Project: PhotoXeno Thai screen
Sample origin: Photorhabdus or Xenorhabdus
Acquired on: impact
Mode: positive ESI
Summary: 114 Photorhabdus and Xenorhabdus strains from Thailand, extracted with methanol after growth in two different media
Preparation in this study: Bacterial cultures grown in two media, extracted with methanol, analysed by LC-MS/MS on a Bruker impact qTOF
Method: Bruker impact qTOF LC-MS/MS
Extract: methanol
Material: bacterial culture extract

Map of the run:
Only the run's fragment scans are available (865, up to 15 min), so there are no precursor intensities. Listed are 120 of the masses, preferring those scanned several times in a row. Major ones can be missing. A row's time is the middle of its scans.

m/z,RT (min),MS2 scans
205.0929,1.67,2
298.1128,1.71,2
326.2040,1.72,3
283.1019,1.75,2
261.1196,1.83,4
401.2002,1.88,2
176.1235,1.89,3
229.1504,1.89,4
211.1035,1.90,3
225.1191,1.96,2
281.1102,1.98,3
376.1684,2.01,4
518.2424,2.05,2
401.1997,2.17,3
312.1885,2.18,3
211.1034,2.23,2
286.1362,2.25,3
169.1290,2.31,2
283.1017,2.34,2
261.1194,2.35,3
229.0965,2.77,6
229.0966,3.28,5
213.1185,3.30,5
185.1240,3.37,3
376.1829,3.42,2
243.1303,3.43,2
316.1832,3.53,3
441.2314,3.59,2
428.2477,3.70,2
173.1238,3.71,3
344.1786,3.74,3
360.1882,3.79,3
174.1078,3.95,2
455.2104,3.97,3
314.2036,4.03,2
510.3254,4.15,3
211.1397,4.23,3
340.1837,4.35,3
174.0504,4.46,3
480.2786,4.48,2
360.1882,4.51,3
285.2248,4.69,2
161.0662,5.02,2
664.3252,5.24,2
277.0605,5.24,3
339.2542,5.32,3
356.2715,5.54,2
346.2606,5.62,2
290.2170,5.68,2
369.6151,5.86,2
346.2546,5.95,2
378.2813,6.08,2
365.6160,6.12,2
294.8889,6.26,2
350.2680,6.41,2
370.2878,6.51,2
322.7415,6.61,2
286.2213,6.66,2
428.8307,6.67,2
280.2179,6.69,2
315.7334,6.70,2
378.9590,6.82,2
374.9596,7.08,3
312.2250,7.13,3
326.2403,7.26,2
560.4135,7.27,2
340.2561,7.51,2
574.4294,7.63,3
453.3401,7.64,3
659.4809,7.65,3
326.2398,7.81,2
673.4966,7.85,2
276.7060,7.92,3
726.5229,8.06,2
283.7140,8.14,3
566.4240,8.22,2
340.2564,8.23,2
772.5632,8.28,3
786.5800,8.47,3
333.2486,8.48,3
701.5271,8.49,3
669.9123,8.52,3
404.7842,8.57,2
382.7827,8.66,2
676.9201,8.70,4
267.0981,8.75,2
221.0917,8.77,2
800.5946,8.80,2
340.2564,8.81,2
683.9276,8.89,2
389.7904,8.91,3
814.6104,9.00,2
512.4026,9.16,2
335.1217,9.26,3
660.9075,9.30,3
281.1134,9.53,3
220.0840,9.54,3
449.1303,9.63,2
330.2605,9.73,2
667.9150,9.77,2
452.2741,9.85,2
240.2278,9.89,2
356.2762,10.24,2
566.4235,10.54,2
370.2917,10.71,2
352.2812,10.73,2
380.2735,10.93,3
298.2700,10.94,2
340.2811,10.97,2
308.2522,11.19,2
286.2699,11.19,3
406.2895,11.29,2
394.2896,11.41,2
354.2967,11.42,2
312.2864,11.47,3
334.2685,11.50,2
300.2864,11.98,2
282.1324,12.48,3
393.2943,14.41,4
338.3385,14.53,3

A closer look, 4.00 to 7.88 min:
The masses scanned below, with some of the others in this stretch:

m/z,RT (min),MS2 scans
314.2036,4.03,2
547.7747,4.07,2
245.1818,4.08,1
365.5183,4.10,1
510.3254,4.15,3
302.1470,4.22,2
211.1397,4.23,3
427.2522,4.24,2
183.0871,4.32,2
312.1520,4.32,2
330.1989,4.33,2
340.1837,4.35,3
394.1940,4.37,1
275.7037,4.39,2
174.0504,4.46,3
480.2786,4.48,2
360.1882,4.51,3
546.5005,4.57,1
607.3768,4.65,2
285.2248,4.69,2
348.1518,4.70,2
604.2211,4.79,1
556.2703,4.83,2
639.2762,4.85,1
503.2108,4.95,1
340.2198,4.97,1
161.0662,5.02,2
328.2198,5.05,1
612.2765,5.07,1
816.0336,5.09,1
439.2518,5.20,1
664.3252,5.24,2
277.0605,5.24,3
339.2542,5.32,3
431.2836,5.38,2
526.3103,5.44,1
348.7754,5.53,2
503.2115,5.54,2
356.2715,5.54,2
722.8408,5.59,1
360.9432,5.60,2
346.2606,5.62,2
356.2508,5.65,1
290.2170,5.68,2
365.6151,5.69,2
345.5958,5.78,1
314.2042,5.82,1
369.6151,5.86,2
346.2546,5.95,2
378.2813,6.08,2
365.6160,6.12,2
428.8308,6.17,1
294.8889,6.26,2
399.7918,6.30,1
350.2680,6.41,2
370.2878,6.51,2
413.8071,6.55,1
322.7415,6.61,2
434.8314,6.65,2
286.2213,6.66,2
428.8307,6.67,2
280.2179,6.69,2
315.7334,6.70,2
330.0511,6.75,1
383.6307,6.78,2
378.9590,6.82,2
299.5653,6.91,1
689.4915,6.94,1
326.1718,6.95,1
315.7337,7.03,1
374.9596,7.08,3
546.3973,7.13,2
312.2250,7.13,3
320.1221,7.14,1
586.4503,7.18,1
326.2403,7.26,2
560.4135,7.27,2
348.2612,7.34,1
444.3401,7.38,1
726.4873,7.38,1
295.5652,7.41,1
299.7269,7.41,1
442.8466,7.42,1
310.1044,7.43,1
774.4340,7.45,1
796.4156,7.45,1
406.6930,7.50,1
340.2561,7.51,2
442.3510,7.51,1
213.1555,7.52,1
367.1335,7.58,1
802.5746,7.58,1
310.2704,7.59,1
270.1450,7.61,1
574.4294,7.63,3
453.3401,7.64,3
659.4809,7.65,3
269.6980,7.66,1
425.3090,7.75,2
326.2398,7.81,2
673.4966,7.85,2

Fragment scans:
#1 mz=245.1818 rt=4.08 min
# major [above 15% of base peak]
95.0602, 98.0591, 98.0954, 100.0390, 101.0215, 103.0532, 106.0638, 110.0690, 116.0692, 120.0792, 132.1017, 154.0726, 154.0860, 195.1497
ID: Low-mass fragments fit 116.0692 C5H10NO2+. Formula candidates: C12H25N2O3+, score 0.11.

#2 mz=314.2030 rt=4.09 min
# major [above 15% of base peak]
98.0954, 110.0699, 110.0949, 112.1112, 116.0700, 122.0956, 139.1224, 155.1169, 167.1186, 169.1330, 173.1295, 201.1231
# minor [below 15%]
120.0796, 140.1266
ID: Ion formula C15H28N3O4+; adduct and structure open. Likely class: Carboxylic acids and derivatives. This scan alone may not settle the call.
Peak assignments: m/z 98.0954 C6H12N+ | m/z 110.0699 C5H8N3+ | m/z 110.0949 C7H12N+ | m/z 112.1112 C7H14N+ | m/z 116.0700 C5H10NO2+ loss of C10H18N2O2 | m/z 120.0796 C8H10N+ loss of C7H18N2O4 | m/z 122.0956 C8H12N+ loss of C7H16N2O4 | m/z 139.1224 C8H15N2+ loss of C7H13NO4 | m/z 155.1169 C8H15N2O+ loss of C7H13NO3 | m/z 167.1186 C9H15N2O+ loss of C6H13NO3 | m/z 169.1330 C9H17N2O+ loss of C6H11NO3 | m/z 173.1295 C13H17+ | m/z 201.1231 C9H17N2O3+ loss of C6H11NO

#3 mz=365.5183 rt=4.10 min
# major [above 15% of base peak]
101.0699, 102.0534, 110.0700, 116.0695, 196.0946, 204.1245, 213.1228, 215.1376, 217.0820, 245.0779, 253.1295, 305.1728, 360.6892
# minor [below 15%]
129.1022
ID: Low-mass fragments fit 116.0695 C5H10NO2+, 102.0534 C4H8NO2+, 101.0699 C4H9N2O+.

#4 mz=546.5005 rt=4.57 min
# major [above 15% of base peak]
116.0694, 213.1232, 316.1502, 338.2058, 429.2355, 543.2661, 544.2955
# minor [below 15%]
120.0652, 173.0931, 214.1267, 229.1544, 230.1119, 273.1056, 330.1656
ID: Low-mass fragments fit 116.0694 C5H10NO2+.

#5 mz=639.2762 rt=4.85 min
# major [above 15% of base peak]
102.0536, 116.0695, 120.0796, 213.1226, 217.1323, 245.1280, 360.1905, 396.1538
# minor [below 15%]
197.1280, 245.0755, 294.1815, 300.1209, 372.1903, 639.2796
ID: Low-mass fragments fit 116.0695 C5H10NO2+, 102.0536 C4H8NO2+.

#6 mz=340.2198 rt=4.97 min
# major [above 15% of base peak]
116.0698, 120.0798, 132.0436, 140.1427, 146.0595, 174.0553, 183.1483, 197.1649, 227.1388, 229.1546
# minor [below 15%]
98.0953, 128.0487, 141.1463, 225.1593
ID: Low-mass fragments fit 140.1427 C9H18N+, 116.0698 C5H10NO2+, 98.0953 C6H12N+.

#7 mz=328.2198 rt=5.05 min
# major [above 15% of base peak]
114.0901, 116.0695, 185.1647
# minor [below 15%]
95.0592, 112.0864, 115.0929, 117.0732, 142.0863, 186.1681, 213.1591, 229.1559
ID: Tentatively Ile-Val-Pro, CCC(C)C(N)C(=O)NC(C(=O)N1CCCC1C(=O)O)C(C)C or a related isomer (C16H29N3O4, [M+H]+).
Peak assignments: m/z 95.0592 C5H7N2+ | m/z 112.0864 C5H10N3+ | m/z 114.0901 C6H12NO+ | m/z 116.0695 C5H10NO2+ | m/z 142.0863 C7H12NO2+ loss of C9H18N2O2 | m/z 185.1647 C10H21N2O+ loss of C6H9NO3 | m/z 213.1591 C11H21N2O2+ loss of C5H9NO2
Candidates for C16H29N3O4 [M+H]+, with the chance of each: Ile-Val-Pro, CCC(C)C(N)C(=O)NC(C(=O)N1CCCC1C(=O)O)C(C)C (0.08) | Leu-Val-Pro, CC(C)CC(N)C(=O)NC(C(=O)N1CCCC1C(=O)O)C(C)C (0.07) | Val-Ile-Pro, CCC(C)C(NC(=O)C(N)C(C)C)C(=O)N1CCCC1C(=O)O (0.05) | Val-Leu-Pro, CC(C)CC(NC(=O)C(N)C(C)C)C(=O)N1CCCC1C(=O)O (0.04) | other (0.76)

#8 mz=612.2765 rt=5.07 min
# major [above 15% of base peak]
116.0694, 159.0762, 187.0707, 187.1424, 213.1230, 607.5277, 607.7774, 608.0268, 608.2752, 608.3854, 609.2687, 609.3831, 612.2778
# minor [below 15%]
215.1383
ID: Low-mass fragments fit 116.0694 C5H10NO2+.

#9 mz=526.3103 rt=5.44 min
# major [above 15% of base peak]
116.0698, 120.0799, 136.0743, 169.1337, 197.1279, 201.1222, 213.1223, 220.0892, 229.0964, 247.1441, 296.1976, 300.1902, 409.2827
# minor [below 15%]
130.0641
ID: Low-mass fragments fit 116.0698 C5H10NO2+.

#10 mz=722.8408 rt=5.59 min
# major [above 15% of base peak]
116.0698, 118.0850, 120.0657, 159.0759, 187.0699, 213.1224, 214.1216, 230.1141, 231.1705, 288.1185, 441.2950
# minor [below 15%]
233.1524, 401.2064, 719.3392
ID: Low-mass fragments fit 118.0850 C5H12NO2+, 116.0698 C5H10NO2+.

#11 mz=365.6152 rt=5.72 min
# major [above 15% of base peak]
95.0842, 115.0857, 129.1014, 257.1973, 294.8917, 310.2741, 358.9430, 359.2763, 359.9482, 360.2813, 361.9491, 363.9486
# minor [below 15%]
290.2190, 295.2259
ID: Low-mass fragments fit 115.0857 C5H11N2O+.

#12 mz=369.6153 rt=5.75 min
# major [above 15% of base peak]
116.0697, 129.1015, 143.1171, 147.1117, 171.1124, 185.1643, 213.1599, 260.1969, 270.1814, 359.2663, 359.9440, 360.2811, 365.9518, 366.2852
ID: Low-mass fragments fit 116.0697 C5H10NO2+.

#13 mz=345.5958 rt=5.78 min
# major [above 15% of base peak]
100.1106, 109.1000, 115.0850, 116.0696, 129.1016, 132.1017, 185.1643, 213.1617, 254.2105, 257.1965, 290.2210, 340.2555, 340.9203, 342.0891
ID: Low-mass fragments fit 116.0696 C5H10NO2+, 115.0850 C5H11N2O+, 100.1106 C6H14N+.

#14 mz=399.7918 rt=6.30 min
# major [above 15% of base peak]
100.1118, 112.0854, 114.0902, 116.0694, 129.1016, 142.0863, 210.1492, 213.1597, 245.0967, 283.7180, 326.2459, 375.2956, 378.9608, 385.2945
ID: Low-mass fragments fit 116.0694 C5H10NO2+, 100.1118 C6H14N+.

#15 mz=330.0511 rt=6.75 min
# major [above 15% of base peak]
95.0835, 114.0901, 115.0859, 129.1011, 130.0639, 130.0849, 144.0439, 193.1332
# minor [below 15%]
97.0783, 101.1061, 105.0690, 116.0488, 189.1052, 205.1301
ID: Ion formula C15H12N3O4S+; adduct and structure open. This scan alone may not settle the call. Much of the strong signal is not assigned to this ion.

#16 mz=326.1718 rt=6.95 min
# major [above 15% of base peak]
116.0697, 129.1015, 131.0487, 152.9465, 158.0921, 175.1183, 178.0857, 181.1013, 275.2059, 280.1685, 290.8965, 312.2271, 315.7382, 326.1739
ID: Tentative composition C20H24NO3+.

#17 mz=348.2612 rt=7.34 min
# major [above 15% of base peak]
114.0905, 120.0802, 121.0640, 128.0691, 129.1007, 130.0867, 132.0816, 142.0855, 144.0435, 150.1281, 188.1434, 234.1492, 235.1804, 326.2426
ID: Low-mass fragments fit 150.1281 C10H16N+. Formula candidates: C20H34N3O2+, score 0.36.

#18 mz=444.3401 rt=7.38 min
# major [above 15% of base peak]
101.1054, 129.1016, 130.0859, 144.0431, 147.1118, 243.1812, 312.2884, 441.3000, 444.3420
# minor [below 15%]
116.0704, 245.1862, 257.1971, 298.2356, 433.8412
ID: Tentative composition C23H46N3O5+.
Peak assignments: m/z 101.1054 C5H13N2+ | m/z 116.0704 C5H10NO2+ | m/z 130.0859 C6H12NO2+ | m/z 144.0431 C9H6NO+ | m/z 147.1118 C6H15N2O2+ | m/z 245.1862 C12H25N2O3+ loss of C11H21NO2 | m/z 298.2356 C17H32NO3+ loss of C6H14N2O2 | m/z 312.2884 C19H38NO2+ loss of C4H8N2O3 | m/z 444.3420 C23H46N3O5+ (precursor)

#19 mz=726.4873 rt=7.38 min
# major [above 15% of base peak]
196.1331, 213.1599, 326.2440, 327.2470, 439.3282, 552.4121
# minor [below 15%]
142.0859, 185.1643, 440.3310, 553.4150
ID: Likely formula C39H63N7O6 ([M+H]+, ion C39H64N7O6+).
Peak assignments: m/z 142.0859 C7H12NO2+ | m/z 185.1643 C10H21N2O+ | m/z 196.1331 C11H18NO2+ | m/z 213.1599 C11H21N2O2+
Candidates for C39H63N7O6 [M+H]+, with the chance of each: CNC(C(=O)NC(C(=O)N(C)C(C(=O)N(C)C(C(=O)N(C)C(C(=O)NCC(=O)c1c[nH]c2ccccc12)C(C)C)C(C)C)C(C)C)C(C)C)C(C)C (in silico) (0.15) | CC(C)C(N)C(=O)N(C)C(C(=O)N(C)C(C(=O)N(C)C(C(=O)N(C)C(C(=O)NCC(=O)c1c[nH]c2ccccc12)C(C)C)C(C)C)C(C)C)C(C)C (in silico) (0.03) | other (0.82)

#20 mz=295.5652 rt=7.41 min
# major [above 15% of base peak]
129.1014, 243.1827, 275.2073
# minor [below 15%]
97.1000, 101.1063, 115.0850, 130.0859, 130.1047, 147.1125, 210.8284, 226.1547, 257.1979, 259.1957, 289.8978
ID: Not annotated.

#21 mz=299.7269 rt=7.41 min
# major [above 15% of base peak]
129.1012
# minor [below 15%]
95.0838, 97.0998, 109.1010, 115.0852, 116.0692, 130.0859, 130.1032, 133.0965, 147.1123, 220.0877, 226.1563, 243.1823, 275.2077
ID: Low-mass fragments fit 97.0998 C7H13+.

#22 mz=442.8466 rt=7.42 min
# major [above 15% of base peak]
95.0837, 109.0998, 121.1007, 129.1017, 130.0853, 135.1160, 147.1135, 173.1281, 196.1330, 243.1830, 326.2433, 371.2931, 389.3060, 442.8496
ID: Unassigned.

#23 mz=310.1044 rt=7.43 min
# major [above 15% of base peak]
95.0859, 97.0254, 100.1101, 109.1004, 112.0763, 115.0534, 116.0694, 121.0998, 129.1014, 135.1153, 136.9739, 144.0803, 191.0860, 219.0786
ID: Low-mass fragments fit 116.0694 C5H10NO2+, 100.1101 C6H14N+, 95.0859 C7H11+.

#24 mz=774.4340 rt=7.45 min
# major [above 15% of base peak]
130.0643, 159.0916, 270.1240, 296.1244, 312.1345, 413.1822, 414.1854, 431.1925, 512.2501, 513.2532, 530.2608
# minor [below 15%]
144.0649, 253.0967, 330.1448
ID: Likely formula C38H59N7O10 ([M+H]+, ion C38H60N7O10+).
Peak assignments: m/z 130.0643 C9H8N+ | m/z 144.0649 C6H10NO3+ | m/z 159.0916 C10H11N2+ | m/z 530.2608 C26H36N5O7+

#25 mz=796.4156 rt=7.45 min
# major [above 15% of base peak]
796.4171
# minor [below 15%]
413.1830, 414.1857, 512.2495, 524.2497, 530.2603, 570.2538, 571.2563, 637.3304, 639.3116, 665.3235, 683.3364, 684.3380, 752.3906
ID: Appears at about the same time as scan 24, and together they fit one molecule, C38H59N7O10, as [M+H]+ there and [M+Na]+ here. The ion is then C38H59N7NaO10+.

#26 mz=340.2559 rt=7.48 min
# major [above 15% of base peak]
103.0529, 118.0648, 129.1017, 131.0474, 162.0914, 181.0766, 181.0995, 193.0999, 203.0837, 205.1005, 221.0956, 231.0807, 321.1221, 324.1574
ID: Tentative composition C18H34N3O3+. May be an in-source fragment. Much of the strong signal is not assigned to this ion.

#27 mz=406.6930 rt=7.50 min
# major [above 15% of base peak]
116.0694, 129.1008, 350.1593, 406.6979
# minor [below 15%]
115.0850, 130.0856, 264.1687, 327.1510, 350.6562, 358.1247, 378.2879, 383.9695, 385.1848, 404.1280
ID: Low-mass fragments fit 116.0694 C5H10NO2+, 115.0850 C5H11N2O+.

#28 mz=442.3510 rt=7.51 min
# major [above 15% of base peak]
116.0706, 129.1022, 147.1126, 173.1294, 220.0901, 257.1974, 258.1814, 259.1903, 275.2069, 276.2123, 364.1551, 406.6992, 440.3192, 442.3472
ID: Tentative composition C25H48NO5+. This scan alone may not settle the call. Much of the strong signal is not assigned to this ion.

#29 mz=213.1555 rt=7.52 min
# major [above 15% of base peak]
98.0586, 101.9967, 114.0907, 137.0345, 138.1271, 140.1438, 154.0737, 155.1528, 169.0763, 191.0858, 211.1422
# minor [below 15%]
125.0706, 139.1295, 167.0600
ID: Low-mass fragments fit 140.1438 C9H18N+.

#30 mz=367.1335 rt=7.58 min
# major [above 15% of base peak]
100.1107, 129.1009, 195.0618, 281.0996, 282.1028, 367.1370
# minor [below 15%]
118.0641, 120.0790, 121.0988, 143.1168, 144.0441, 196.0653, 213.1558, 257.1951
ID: Low-mass fragments fit 100.1107 C6H14N+.

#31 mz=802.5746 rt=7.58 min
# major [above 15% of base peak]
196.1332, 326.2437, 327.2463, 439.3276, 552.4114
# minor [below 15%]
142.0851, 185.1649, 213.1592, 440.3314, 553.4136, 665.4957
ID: Tentative composition C43H76N7O7+. Likely class: Carboxylic acids and derivatives.
Peak assignments: m/z 142.0851 C7H12NO2+ | m/z 185.1649 C10H21N2O+ | m/z 196.1332 C11H18NO2+ | m/z 213.1592 C11H21N2O2+

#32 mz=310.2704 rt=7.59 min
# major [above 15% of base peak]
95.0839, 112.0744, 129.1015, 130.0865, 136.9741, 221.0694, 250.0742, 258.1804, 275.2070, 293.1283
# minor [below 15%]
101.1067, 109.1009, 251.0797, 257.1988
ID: Low-mass fragments fit 101.1067 C5H13N2+.

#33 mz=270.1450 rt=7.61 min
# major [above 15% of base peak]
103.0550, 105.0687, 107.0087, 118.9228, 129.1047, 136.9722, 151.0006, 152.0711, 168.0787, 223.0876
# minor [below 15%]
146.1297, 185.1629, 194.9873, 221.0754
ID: Tentative composition C17H20NO2+. This scan alone may not settle the call. Much of the strong signal is not assigned to this ion.

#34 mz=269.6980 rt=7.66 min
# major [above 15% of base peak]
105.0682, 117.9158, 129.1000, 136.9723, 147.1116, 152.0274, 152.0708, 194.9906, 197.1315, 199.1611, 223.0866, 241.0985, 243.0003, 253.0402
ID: No annotation.

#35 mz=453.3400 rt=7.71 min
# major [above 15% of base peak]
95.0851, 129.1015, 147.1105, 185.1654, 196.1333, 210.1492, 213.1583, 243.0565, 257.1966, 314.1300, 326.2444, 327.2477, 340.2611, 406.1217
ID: Tentative composition C24H45N4O4+. The call may need more than this one scan.
Peak assignments: m/z 95.0851 C7H11+ | m/z 147.1105 C6H15N2O2+ | m/z 185.1654 C10H21N2O+ | m/z 196.1333 C11H18NO2+ | m/z 210.1492 C12H20NO2+ | m/z 213.1583 C11H21N2O2+ | m/z 257.1966 C12H25N4O2+ loss of C12H20O2
Candidates for C24H44N4O4 [M+H]+, with the chance of each: O=C1CCCCC(=O)NCCCCCCNC(=O)CCCCC(=O)NCCCCCCN1 (0.17) | other (0.83)

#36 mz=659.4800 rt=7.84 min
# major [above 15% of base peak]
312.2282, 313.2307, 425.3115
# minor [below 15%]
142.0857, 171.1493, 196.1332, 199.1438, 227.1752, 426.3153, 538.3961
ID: Likely formula C36H62N6O5 ([M+H]+, ion C36H63N6O5+).
Peak assignments: m/z 142.0857 C7H12NO2+ | m/z 171.1493 C9H19N2O+ | m/z 196.1332 C11H18NO2+ | m/z 199.1438 C10H19N2O2+ | m/z 227.1752 C12H23N2O2+
Candidates for C36H62N6O5 [M+H]+, with the chance of each: CC(C)C(N)C(=O)NC(C(=O)N(C)C(C(=O)N(C)C(C(=O)N(C)C(C(=O)NCCc1ccccc1)C(C)C)C(C)C)C(C)C)C(C)C (in silico) (0.08) | Rhabdopeptide L, CNC(C(=O)NC(C(=O)NC(C(=O)N(C)C(C(=O)N(C)C(C(=O)NCCc1ccccc1)C(C)C)C(C)C)C(C)C)C(C)C)C(C)C (0.05) | other (0.87)

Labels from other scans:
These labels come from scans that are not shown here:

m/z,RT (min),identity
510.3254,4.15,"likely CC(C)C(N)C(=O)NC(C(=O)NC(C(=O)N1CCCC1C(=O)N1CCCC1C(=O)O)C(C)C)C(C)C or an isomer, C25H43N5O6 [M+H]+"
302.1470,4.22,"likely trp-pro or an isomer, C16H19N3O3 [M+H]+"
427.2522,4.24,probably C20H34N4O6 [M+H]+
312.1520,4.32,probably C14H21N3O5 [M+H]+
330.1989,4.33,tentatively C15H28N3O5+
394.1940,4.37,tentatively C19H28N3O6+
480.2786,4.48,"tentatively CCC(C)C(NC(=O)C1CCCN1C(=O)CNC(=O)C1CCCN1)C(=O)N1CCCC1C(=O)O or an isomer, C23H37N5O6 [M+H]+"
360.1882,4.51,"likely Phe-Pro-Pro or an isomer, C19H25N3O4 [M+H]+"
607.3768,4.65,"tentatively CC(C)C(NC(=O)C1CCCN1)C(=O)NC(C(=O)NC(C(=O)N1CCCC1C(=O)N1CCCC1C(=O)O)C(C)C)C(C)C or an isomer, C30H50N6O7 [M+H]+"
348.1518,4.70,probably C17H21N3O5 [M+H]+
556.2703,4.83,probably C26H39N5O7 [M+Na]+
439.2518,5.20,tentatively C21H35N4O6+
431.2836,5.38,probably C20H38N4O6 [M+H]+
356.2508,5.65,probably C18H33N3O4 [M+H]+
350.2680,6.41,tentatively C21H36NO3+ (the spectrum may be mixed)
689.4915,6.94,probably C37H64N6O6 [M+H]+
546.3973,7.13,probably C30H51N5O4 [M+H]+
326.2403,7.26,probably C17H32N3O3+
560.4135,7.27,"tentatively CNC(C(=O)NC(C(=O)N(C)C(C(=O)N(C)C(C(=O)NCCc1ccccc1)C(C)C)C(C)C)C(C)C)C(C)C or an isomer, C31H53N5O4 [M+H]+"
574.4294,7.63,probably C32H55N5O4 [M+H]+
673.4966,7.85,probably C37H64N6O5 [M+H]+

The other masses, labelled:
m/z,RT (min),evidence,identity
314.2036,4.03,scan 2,probably C15H28N3O4+
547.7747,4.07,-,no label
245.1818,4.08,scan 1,no label
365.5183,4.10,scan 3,no label
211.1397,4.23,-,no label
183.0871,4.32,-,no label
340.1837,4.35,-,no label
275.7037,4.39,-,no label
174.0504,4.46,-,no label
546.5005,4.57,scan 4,no label
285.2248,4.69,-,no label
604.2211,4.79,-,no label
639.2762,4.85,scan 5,no label
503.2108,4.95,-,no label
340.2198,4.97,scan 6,no label
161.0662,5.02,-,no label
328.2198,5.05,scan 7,"tentatively Ile-Val-Pro or an isomer, C16H29N3O4 [M+H]+"
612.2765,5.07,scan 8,no label
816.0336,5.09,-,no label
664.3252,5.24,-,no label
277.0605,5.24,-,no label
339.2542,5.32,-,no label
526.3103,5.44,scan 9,no label
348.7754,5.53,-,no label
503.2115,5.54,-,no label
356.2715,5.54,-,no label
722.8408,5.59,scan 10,no label
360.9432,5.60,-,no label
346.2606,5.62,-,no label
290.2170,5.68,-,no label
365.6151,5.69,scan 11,no label
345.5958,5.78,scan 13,no label
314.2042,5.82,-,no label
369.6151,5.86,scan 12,no label
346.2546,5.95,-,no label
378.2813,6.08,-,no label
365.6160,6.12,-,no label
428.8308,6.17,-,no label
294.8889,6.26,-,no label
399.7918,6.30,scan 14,no label
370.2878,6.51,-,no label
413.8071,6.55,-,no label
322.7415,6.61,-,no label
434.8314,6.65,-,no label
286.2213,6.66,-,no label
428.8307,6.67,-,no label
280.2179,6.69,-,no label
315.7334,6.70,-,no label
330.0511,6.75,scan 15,probably C15H12N3O4S+ (the spectrum may be mixed)
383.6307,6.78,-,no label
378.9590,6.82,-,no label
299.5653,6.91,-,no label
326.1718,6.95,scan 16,tentatively C20H24NO3+
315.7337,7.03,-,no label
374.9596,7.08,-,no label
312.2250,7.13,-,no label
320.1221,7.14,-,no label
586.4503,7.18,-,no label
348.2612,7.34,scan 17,no label
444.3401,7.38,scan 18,tentatively C23H46N3O5+
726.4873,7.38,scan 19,probably C39H63N7O6 [M+H]+
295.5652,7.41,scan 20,no label
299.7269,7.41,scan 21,no label
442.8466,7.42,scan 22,no label
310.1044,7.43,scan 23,no label
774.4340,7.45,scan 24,probably C38H59N7O10 [M+H]+
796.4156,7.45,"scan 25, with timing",probably [M+Na]+ of the molecule that gives 774.4340 (C38H59N7O10)
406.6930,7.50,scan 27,no label
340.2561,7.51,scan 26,tentatively C18H34N3O3+ (the spectrum may be mixed)
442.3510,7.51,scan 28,tentatively C25H48NO5+ (the spectrum may be mixed)
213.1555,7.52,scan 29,no label
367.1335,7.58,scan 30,no label
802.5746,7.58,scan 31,tentatively C43H76N7O7+
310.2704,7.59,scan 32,no label
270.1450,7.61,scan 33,tentatively C17H20NO2+ (the spectrum may be mixed)
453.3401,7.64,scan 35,tentatively C24H45N4O4+
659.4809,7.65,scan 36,probably C36H62N6O5 [M+H]+
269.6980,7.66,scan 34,no label
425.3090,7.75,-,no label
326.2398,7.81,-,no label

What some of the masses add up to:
- At 7.45 min, 2 masses probably come from one molecule, C38H59N7O10: 774.4340 [M+H]+ and 796.4156 [M+Na]+.